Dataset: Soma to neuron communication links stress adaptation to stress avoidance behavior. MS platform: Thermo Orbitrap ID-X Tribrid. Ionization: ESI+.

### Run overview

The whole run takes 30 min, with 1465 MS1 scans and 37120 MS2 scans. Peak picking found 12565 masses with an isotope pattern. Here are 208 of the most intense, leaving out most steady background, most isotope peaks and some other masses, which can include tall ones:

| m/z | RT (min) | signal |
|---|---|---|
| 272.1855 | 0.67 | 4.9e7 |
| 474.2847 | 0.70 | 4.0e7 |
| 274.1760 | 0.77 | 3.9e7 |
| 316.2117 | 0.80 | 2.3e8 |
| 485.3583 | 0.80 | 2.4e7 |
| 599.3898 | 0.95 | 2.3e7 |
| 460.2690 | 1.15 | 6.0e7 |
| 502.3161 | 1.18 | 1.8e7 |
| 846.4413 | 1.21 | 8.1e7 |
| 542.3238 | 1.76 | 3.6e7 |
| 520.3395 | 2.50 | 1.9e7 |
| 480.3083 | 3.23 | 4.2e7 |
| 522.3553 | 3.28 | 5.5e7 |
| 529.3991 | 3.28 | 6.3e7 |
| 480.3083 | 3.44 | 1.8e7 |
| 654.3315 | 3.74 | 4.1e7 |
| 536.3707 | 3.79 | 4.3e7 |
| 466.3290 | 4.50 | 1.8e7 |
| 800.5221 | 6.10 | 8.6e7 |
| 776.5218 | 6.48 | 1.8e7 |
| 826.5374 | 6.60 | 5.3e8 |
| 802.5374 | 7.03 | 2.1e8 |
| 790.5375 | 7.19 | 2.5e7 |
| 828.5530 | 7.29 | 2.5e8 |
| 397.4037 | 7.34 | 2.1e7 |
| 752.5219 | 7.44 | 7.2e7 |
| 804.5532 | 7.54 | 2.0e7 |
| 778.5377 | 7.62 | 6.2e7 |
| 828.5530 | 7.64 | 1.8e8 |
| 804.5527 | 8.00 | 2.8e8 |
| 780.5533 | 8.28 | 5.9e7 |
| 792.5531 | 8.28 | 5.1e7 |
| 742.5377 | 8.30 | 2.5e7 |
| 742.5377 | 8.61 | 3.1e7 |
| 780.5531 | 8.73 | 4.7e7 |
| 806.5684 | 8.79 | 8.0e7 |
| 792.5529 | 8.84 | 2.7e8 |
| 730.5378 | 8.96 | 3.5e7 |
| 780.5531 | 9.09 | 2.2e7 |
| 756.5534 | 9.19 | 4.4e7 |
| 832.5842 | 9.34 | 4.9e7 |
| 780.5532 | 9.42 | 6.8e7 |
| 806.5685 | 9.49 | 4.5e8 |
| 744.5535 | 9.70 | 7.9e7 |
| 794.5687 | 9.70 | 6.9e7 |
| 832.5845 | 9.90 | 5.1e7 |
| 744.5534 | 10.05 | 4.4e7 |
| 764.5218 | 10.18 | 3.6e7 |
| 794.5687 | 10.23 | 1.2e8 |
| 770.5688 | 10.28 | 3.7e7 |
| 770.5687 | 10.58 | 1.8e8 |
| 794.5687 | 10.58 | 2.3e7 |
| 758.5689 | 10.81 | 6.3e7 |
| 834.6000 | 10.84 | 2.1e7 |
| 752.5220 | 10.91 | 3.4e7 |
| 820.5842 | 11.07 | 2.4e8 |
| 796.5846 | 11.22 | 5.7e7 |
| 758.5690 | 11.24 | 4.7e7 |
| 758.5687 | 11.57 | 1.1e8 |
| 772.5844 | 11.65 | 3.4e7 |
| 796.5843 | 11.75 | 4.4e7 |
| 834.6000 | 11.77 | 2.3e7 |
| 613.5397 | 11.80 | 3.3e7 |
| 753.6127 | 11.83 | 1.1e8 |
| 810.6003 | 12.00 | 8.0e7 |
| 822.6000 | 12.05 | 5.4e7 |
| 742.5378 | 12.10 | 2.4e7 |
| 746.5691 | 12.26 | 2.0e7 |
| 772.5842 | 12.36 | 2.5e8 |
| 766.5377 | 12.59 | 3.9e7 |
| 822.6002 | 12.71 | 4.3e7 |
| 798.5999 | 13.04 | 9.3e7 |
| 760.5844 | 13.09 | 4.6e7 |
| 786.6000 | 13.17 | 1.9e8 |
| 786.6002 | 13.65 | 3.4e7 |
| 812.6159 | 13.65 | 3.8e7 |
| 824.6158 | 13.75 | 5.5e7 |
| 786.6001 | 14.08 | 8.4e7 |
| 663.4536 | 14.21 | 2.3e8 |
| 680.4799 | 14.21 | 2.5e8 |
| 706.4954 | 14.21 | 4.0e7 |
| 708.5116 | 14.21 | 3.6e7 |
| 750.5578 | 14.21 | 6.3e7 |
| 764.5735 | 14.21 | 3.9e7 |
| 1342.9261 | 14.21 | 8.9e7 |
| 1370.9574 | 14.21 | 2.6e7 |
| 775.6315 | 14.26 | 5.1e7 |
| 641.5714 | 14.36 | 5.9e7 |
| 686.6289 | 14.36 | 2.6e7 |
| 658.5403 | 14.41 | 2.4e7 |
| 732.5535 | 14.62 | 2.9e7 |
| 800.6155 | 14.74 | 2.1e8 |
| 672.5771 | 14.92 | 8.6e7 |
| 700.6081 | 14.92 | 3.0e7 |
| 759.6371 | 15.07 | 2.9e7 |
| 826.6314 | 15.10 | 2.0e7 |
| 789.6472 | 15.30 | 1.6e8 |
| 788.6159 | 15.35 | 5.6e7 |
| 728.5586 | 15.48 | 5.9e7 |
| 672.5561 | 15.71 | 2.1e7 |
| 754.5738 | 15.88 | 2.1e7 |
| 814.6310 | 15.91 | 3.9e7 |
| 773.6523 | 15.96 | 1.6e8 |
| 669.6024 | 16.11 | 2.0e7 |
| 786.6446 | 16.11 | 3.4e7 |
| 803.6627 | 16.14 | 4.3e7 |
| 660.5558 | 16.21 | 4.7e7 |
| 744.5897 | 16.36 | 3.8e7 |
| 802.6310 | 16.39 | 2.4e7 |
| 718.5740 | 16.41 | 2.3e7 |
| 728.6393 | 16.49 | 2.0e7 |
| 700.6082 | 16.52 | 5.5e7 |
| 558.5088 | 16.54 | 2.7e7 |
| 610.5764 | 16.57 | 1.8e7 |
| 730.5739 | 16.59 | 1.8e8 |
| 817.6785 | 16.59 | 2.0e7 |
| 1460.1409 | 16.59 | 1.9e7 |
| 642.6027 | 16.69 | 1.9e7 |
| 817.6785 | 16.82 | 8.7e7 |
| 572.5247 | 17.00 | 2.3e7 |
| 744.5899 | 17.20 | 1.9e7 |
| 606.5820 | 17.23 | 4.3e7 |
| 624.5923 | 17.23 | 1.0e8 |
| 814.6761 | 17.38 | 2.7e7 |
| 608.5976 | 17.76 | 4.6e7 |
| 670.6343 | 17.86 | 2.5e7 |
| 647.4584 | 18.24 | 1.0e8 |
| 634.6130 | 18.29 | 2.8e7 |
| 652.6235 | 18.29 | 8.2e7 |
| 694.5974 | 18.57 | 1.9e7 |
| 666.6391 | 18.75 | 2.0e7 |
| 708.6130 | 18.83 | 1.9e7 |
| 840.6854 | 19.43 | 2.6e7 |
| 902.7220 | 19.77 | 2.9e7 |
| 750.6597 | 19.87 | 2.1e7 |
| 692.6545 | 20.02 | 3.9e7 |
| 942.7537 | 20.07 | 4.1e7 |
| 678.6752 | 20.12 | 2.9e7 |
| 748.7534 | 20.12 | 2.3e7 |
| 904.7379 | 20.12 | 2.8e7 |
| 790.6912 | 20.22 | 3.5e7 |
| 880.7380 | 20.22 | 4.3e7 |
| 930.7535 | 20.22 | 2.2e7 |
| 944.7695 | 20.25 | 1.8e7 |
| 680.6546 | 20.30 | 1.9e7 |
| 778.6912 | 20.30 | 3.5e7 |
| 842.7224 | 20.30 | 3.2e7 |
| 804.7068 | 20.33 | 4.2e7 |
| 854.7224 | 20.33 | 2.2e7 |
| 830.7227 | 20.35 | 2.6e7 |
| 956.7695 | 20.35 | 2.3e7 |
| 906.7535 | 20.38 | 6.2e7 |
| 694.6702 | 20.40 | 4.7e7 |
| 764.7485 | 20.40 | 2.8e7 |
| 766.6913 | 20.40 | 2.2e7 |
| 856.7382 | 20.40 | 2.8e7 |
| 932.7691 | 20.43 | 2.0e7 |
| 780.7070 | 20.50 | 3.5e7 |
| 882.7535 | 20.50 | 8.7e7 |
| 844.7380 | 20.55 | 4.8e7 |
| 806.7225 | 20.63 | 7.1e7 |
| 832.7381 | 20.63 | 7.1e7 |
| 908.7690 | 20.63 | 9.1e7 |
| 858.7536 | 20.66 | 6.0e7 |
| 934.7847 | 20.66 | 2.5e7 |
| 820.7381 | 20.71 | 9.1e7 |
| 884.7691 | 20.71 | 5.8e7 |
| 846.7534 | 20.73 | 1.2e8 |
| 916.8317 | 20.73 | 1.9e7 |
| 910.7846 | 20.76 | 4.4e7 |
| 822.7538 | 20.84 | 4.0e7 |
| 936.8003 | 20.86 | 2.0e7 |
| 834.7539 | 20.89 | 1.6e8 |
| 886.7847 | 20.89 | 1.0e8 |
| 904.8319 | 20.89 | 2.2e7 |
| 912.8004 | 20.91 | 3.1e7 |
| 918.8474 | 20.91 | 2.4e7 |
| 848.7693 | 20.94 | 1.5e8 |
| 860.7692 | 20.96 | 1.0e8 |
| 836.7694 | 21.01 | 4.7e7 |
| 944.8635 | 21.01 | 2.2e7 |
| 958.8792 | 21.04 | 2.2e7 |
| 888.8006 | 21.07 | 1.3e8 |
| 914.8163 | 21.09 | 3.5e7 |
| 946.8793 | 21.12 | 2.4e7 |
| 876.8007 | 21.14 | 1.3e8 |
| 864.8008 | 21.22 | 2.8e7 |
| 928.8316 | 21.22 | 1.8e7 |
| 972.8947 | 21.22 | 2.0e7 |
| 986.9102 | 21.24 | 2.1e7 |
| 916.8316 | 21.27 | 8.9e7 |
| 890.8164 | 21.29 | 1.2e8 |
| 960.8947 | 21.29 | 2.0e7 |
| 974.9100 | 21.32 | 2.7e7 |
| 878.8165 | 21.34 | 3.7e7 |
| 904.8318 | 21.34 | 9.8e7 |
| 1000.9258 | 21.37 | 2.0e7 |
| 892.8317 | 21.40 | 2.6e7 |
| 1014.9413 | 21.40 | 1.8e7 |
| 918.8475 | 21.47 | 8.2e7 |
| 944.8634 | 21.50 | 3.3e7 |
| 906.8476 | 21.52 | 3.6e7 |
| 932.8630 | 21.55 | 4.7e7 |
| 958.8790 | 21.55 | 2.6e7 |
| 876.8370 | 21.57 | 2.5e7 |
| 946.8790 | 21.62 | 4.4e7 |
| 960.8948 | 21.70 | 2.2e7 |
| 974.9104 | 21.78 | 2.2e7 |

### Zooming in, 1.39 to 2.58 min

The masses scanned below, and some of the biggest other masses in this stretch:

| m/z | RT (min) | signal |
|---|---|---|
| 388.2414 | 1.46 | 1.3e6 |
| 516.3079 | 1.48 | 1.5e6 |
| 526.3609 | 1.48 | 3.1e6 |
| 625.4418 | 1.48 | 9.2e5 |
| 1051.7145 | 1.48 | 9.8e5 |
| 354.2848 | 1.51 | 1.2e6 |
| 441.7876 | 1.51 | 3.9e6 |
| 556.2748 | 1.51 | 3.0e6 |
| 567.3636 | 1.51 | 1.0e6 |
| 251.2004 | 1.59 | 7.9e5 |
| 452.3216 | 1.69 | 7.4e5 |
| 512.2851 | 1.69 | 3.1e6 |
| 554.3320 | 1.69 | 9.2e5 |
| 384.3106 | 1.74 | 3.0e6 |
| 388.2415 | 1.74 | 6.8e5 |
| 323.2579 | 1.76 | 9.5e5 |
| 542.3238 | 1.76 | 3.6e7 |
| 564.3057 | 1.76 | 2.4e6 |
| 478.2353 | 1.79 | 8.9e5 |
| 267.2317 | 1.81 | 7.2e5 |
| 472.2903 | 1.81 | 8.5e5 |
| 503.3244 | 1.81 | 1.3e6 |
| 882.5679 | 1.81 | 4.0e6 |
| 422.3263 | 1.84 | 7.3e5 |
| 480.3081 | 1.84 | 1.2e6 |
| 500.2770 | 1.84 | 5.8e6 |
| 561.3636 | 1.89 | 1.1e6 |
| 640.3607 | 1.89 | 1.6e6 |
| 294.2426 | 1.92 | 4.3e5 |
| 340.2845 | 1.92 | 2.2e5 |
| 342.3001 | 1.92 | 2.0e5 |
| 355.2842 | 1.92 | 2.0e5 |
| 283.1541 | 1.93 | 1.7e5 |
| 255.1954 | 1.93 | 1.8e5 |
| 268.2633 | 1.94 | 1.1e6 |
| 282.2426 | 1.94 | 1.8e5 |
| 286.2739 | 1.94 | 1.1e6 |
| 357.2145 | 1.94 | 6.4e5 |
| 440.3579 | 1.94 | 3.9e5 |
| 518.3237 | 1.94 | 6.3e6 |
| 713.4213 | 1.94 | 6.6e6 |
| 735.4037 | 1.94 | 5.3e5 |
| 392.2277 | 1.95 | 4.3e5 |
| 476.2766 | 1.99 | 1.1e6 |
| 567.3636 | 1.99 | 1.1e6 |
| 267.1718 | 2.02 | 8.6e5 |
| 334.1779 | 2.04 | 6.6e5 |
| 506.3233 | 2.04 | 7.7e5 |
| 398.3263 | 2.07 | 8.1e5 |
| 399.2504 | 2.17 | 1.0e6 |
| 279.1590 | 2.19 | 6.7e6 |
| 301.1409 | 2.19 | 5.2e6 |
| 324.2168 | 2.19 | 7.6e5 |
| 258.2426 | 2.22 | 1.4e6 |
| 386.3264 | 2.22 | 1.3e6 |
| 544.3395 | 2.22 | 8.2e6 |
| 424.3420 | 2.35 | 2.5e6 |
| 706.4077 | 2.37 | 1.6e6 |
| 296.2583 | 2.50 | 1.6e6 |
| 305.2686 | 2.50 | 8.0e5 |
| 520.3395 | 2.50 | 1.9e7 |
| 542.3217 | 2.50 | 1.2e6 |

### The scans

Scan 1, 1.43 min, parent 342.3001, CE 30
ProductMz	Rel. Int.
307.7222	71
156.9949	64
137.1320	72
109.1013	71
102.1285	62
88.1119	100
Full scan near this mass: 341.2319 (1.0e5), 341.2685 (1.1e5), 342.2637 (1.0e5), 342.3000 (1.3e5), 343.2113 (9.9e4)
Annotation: Best ion formula, uncertain: C20H40NO3+. The spectrum may be mixed.
Peaks:
m/z 137.1320 C10H17+
m/z 109.1013 C8H13+
m/z 102.1285 C6H16N+
m/z 88.1119 C5H14N+

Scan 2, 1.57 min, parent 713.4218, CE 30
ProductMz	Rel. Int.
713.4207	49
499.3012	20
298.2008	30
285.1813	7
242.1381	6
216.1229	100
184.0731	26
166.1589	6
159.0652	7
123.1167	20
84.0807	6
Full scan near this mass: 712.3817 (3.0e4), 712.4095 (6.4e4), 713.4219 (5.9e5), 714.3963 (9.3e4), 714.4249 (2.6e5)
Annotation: Fragments with one fitting formula: 166.1589 C11H20N+, 159.0652 C7H11O4+, 123.1167 C9H15+, 84.0807 C5H10N+.

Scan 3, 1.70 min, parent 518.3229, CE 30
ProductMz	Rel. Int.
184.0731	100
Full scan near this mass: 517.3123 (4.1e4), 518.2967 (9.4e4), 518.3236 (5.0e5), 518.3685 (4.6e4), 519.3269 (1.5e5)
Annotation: [M+H]+ of LPC 18:3, C26H48NO7P (rule-based lipid annotation).
Peaks:
m/z 184.0731 C5H15NO4P+

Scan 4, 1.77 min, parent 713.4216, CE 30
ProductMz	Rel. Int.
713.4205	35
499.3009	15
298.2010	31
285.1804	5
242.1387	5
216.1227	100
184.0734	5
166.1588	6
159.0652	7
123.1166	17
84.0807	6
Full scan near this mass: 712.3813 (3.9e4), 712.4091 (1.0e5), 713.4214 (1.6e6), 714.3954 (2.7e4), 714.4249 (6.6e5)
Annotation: Best ion formula, uncertain: C36H61N2O12+.
Peaks:
m/z 713.4205 C36H61N2O12+ precursor
m/z 499.3009 C25H43N2O8+
m/z 298.2010 C16H28NO4+
m/z 285.1804 C14H25N2O4+
m/z 242.1387 C12H20NO4+
m/z 216.1227 C10H18NO4+
m/z 166.1588 C11H20N+
m/z 159.0652 C7H11O4+
m/z 123.1166 C9H15+
m/z 84.0807 C5H10N+

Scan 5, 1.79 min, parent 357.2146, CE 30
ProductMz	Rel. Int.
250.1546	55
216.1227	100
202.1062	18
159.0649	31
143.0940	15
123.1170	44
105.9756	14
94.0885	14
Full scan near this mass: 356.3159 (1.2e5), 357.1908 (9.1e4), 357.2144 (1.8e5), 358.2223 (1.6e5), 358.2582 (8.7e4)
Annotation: Fragments with one fitting formula: 123.1170 C9H15+. The spectrum may be mixed.

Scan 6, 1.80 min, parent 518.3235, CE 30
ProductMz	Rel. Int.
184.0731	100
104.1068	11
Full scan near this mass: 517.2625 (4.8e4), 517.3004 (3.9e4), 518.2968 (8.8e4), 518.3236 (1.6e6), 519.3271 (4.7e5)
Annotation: Lipid: LPC 18:3 (C26H48NO7P, [M+H]+).
Peaks:
m/z 184.0731 C5H15NO4P+
m/z 104.1068 C5H14NO+

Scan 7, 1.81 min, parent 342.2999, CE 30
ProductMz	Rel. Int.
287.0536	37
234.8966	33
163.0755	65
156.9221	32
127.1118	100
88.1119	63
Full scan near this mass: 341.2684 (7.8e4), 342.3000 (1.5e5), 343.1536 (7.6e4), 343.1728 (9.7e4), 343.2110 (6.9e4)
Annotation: Best ion formula, uncertain: C20H40NO3+. The spectrum may be mixed.

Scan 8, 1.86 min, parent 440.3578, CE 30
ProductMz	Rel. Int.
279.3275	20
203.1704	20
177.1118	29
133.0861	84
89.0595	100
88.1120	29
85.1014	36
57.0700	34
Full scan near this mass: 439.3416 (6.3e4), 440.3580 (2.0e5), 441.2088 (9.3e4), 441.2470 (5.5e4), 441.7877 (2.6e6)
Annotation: The ion is C22H50NO7+. Likely class: Organooxygen compounds.
Peaks:
m/z 177.1118 C8H17O4+
m/z 133.0861 C6H13O3+
m/z 89.0595 C4H9O2+
m/z 85.1014 C6H13+
m/z 57.0700 C4H9+

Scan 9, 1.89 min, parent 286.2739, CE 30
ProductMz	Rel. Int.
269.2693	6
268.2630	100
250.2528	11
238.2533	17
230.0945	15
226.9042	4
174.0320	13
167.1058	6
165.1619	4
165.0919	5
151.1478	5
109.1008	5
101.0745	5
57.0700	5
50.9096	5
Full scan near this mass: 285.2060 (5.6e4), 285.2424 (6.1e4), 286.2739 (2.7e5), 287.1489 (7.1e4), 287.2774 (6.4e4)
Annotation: Likely formula C17H35NO2 ([M+H]+, ion C17H36NO2+).
Peaks:
m/z 268.2630 C17H34NO+ loss of H2O
m/z 250.2528 C17H32N+ loss of 2 H2O
m/z 238.2533 C16H32N+ loss of CH4O2
m/z 151.1478 C11H19+
m/z 109.1008 C8H13+
m/z 57.0700 C4H9+

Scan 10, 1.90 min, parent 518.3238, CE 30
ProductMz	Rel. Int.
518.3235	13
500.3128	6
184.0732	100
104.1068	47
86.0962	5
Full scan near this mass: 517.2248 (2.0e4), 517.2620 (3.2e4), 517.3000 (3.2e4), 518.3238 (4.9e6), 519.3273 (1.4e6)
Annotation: [M+H]+ of LPC 18:3, C26H48NO7P (rule-based lipid annotation).
Peaks:
m/z 518.3235 C26H49NO7P+ precursor
m/z 500.3128 C26H47NO6P+ loss of H2O
m/z 184.0732 C5H15NO4P+
m/z 104.1068 C5H14NO+
m/z 86.0962 C5H12N+

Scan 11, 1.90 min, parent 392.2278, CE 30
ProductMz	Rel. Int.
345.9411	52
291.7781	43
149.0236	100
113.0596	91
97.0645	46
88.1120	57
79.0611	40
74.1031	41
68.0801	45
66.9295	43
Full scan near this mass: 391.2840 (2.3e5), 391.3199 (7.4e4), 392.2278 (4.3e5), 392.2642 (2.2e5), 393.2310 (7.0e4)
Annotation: Best ion formula, uncertain: C18H34NO8+. A better scan would help confirm this.
Peaks:
m/z 149.0236 C8H5O3+
m/z 113.0596 C6H9O2+
m/z 97.0645 C6H9O+
m/z 88.1120 C5H14N+

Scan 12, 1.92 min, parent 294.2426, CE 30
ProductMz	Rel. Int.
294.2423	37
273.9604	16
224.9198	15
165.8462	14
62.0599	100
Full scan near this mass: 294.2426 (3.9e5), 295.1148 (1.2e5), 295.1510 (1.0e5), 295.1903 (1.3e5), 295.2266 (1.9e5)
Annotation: Best ion formula, uncertain: C18H32NO2+.
Peaks:
m/z 294.2423 C18H32NO2+ precursor
m/z 62.0599 C2H8NO+

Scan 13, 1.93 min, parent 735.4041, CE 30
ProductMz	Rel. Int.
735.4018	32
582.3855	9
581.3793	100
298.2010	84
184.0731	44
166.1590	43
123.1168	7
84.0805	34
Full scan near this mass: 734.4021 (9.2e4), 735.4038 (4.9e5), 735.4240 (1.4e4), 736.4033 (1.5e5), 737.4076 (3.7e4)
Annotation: Fragments with one fitting formula: 166.1590 C11H20N+, 123.1168 C9H15+, 84.0805 C5H10N+. Often a marker: 84.0805 (lysine or pipecolate immonium); isomers are possible.

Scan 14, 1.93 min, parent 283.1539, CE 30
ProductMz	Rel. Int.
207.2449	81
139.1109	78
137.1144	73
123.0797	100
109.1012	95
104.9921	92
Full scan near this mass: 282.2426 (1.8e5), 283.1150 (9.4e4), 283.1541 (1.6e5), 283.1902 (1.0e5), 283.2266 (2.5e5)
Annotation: Best ion formula, uncertain: C15H23O5+. The spectrum may be mixed.
Possible structures for C15H22O5 [M+H]+ (probability):
COC(=O)C(CCC1(C)C(=O)C=CCC1C)C(=O)OC (0.14)
none of these (0.86)
Peaks:
m/z 139.1109 C9H15O+
m/z 123.0797 C8H11O+
m/z 109.1012 C8H13+

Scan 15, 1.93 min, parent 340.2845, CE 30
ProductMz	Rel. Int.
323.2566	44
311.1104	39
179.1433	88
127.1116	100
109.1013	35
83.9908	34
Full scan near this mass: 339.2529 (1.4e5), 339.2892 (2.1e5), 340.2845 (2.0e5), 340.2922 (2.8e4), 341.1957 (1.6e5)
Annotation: The ion is C20H38NO3+.
Peaks:
m/z 323.2566 C20H35O3+ loss of NH3
m/z 179.1433 C12H19O+
m/z 127.1116 C8H15O+
m/z 109.1013 C8H13+

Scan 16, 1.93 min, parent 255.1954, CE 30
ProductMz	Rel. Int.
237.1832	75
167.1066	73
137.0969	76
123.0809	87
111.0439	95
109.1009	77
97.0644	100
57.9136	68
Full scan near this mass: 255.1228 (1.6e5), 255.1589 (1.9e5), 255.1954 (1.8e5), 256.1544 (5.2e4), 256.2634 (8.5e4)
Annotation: Likely formula C15H26O3 ([M+H]+, ion C15H27O3+). The spectrum may be mixed.
Peaks:
m/z 167.1066 C10H15O2+ loss of C5H12O
m/z 123.0809 C8H11O+
m/z 111.0439 C6H7O2+
m/z 109.1009 C8H13+
m/z 97.0644 C6H9O+

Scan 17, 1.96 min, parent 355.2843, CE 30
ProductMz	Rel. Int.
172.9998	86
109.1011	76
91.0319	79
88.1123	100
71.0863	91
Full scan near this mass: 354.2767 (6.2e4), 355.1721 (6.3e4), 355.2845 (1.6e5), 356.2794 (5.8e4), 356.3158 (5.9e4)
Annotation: Best ion formula, uncertain: C21H39O4+. A better scan would help confirm this. Much of the strong signal is not assigned to this ion. The spectrum may be mixed.

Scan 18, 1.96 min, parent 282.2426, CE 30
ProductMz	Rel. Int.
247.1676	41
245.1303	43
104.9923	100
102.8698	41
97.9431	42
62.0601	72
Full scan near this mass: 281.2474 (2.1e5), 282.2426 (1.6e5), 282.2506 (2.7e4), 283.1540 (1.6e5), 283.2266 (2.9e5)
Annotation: Fragments are those of a N-acylethanolamine. Mass fits NAE 15:2, C17H31NO2, as [M+H]+. Double-bond position and branching are not determined.
Peaks:
m/z 62.0601 C2H8NO+

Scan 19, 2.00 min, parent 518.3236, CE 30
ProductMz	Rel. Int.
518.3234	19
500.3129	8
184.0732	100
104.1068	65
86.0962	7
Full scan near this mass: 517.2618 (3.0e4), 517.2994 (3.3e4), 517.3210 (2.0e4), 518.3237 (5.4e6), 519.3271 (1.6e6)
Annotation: LPC 18:3, C26H48NO7P, [M+H]+; lysophosphatidylcholine by its class-specific fragments.
Peaks:
m/z 518.3234 C26H49NO7P+ precursor
m/z 500.3129 C26H47NO6P+ loss of H2O
m/z 184.0732 C5H15NO4P+
m/z 104.1068 C5H14NO+
m/z 86.0962 C5H12N+

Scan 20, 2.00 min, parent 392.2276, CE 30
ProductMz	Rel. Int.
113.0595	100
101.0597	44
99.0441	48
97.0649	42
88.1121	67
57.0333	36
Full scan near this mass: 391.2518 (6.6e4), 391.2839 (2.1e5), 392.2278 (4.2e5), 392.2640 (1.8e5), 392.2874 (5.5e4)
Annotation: Best ion formula, uncertain: C18H34NO8+. A better scan would help confirm this.
Peaks:
m/z 113.0595 C6H9O2+
m/z 101.0597 C5H9O2+
m/z 99.0441 C5H7O2+
m/z 97.0649 C6H9O+
m/z 88.1121 C5H14N+
m/z 57.0333 C3H5O+

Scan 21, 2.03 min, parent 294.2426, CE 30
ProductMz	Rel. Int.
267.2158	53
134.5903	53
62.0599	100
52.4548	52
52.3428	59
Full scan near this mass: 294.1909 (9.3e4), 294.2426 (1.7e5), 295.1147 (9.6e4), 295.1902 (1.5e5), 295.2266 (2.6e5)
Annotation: Best ion formula, uncertain: C18H32NO2+. A better scan would help confirm this. Much of the strong signal is not assigned to this ion. The spectrum may be mixed.

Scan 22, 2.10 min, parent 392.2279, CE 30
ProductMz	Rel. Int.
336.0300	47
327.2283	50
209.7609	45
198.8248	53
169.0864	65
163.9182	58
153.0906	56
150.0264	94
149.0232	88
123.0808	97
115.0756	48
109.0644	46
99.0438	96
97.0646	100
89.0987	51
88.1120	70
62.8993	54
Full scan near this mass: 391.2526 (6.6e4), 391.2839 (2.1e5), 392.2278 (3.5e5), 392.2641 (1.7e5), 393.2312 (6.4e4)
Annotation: Best ion formula, uncertain: C18H34NO8+. A better scan would help confirm this.
Peaks:
m/z 169.0864 C9H13O3+
m/z 153.0906 C9H13O2+
m/z 149.0232 C8H5O3+
m/z 123.0808 C8H11O+
m/z 115.0756 C6H11O2+
m/z 109.0644 C7H9O+
m/z 99.0438 C5H7O2+
m/z 97.0646 C6H9O+
m/z 88.1120 C5H14N+

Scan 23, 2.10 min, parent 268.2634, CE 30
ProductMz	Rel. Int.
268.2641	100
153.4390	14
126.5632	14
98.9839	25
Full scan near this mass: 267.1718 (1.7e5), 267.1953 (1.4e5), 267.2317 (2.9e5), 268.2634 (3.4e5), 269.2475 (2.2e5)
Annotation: Best ion formula, uncertain: C17H34NO+. A better scan would help confirm this.

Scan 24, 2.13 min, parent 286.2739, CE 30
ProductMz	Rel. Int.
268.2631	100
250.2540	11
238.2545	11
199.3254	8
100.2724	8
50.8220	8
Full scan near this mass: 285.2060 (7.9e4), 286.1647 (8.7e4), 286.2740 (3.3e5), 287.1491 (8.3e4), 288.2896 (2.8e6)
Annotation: Likely formula C17H35NO2 ([M+H]+, ion C17H36NO2+).
Peaks:
m/z 268.2631 C17H34NO+ loss of H2O

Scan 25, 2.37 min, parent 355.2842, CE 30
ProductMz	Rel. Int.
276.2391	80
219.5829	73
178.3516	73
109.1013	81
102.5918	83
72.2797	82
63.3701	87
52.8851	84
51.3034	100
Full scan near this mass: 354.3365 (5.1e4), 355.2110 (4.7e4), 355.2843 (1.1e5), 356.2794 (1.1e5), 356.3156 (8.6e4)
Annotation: Best ion formula, uncertain: C21H39O4+. A better scan would help confirm this. Much of the strong signal is not assigned to this ion.

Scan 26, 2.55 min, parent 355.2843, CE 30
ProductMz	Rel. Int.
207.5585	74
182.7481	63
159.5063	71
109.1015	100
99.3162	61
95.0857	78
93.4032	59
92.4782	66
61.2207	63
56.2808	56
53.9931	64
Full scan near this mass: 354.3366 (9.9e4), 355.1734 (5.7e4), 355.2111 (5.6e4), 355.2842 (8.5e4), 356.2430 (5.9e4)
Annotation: The ion is C21H39O4+. Much of the strong signal is not assigned to this ion. The spectrum may be mixed.

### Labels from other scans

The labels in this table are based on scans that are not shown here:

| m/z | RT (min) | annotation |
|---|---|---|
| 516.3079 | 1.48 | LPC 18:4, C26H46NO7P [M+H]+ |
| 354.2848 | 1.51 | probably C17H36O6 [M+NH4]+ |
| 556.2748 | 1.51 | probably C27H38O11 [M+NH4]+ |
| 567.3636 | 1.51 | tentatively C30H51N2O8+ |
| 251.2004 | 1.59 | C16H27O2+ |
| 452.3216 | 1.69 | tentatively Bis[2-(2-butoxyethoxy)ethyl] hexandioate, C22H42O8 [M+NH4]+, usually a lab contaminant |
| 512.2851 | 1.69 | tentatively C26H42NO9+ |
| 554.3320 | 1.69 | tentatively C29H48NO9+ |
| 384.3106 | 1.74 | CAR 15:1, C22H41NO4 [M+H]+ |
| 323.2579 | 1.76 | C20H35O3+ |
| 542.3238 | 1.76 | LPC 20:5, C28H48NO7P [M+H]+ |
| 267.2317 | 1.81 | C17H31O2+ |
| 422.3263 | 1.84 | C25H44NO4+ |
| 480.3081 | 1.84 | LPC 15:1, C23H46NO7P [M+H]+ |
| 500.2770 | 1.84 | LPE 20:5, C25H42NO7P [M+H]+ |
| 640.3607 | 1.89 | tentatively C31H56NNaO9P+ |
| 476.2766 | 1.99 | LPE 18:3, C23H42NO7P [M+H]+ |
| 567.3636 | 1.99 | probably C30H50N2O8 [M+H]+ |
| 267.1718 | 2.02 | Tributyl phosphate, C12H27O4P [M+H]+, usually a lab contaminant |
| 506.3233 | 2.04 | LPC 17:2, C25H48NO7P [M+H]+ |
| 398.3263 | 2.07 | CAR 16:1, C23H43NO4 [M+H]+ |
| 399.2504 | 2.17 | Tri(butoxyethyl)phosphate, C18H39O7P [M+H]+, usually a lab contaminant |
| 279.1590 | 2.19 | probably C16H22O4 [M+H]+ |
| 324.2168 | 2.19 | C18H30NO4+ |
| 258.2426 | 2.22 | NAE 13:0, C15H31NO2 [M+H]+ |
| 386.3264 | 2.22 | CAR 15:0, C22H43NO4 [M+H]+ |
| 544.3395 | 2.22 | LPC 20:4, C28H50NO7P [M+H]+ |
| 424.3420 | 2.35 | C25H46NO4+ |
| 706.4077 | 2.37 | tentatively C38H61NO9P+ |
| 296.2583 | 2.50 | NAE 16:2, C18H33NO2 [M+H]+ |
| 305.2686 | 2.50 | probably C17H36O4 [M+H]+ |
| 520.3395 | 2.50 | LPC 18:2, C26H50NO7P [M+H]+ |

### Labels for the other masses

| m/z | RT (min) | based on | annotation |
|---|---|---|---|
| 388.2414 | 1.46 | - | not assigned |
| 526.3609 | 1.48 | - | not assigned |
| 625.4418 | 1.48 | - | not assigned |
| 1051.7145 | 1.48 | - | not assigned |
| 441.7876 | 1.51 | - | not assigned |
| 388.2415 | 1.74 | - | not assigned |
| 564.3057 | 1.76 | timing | probably [M+Na]+ of the molecule that gives 542.3238 (LPC 20:5) |
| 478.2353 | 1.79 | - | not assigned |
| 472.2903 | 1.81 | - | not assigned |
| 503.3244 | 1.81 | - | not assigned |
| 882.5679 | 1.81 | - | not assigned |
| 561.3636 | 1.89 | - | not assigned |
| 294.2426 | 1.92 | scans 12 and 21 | tentatively C18H32NO2+ |
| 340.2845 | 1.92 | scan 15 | C20H38NO3+ |
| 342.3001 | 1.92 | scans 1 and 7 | tentatively C20H40NO3+ (the spectrum may be mixed) |
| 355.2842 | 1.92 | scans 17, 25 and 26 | tentatively C21H39O4+ (the spectrum may be mixed) |
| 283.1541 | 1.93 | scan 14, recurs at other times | tentatively C15H23O5+ (the spectrum may be mixed) (perhaps background, or a peak's tail) |
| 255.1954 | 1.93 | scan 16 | probably C15H26O3 [M+H]+ (the spectrum may be mixed) |
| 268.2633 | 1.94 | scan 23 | tentatively C17H34NO+ |
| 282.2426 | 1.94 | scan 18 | NAE 15:2, C17H31NO2 [M+H]+ |
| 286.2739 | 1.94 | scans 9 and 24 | probably C17H35NO2 [M+H]+ |
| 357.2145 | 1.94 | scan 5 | not assigned |
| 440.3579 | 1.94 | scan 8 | C22H50NO7+ |
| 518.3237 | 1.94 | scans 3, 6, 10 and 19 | LPC 18:3, C26H48NO7P [M+H]+ |
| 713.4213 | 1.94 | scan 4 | tentatively C36H61N2O12+ |
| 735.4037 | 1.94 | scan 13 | not assigned |
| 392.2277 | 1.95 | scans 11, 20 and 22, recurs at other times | tentatively C18H34NO8+ (perhaps background, or a peak's tail) |
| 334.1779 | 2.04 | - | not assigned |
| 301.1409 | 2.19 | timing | probably [M+Na]+ of the molecule that gives 279.1590 (C16H22O4) |
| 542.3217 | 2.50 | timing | probably [M+Na]+ of the molecule that gives 520.3395 (LPC 18:2) |

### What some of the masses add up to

- At 1.76 min, 2 masses probably come from one molecule, LPC 20:5 (C28H48NO7P): 542.3238 [M+H]+ and 564.3057 [M+Na]+.
- At 2.19 min, 2 masses probably come from one molecule, C16H22O4: 279.1590 [M+H]+ and 301.1409 [M+Na]+.
- At 2.50 min, 2 masses probably come from one molecule, LPC 18:2 (C26H50NO7P): 520.3395 [M+H]+ and 542.3217 [M+Na]+.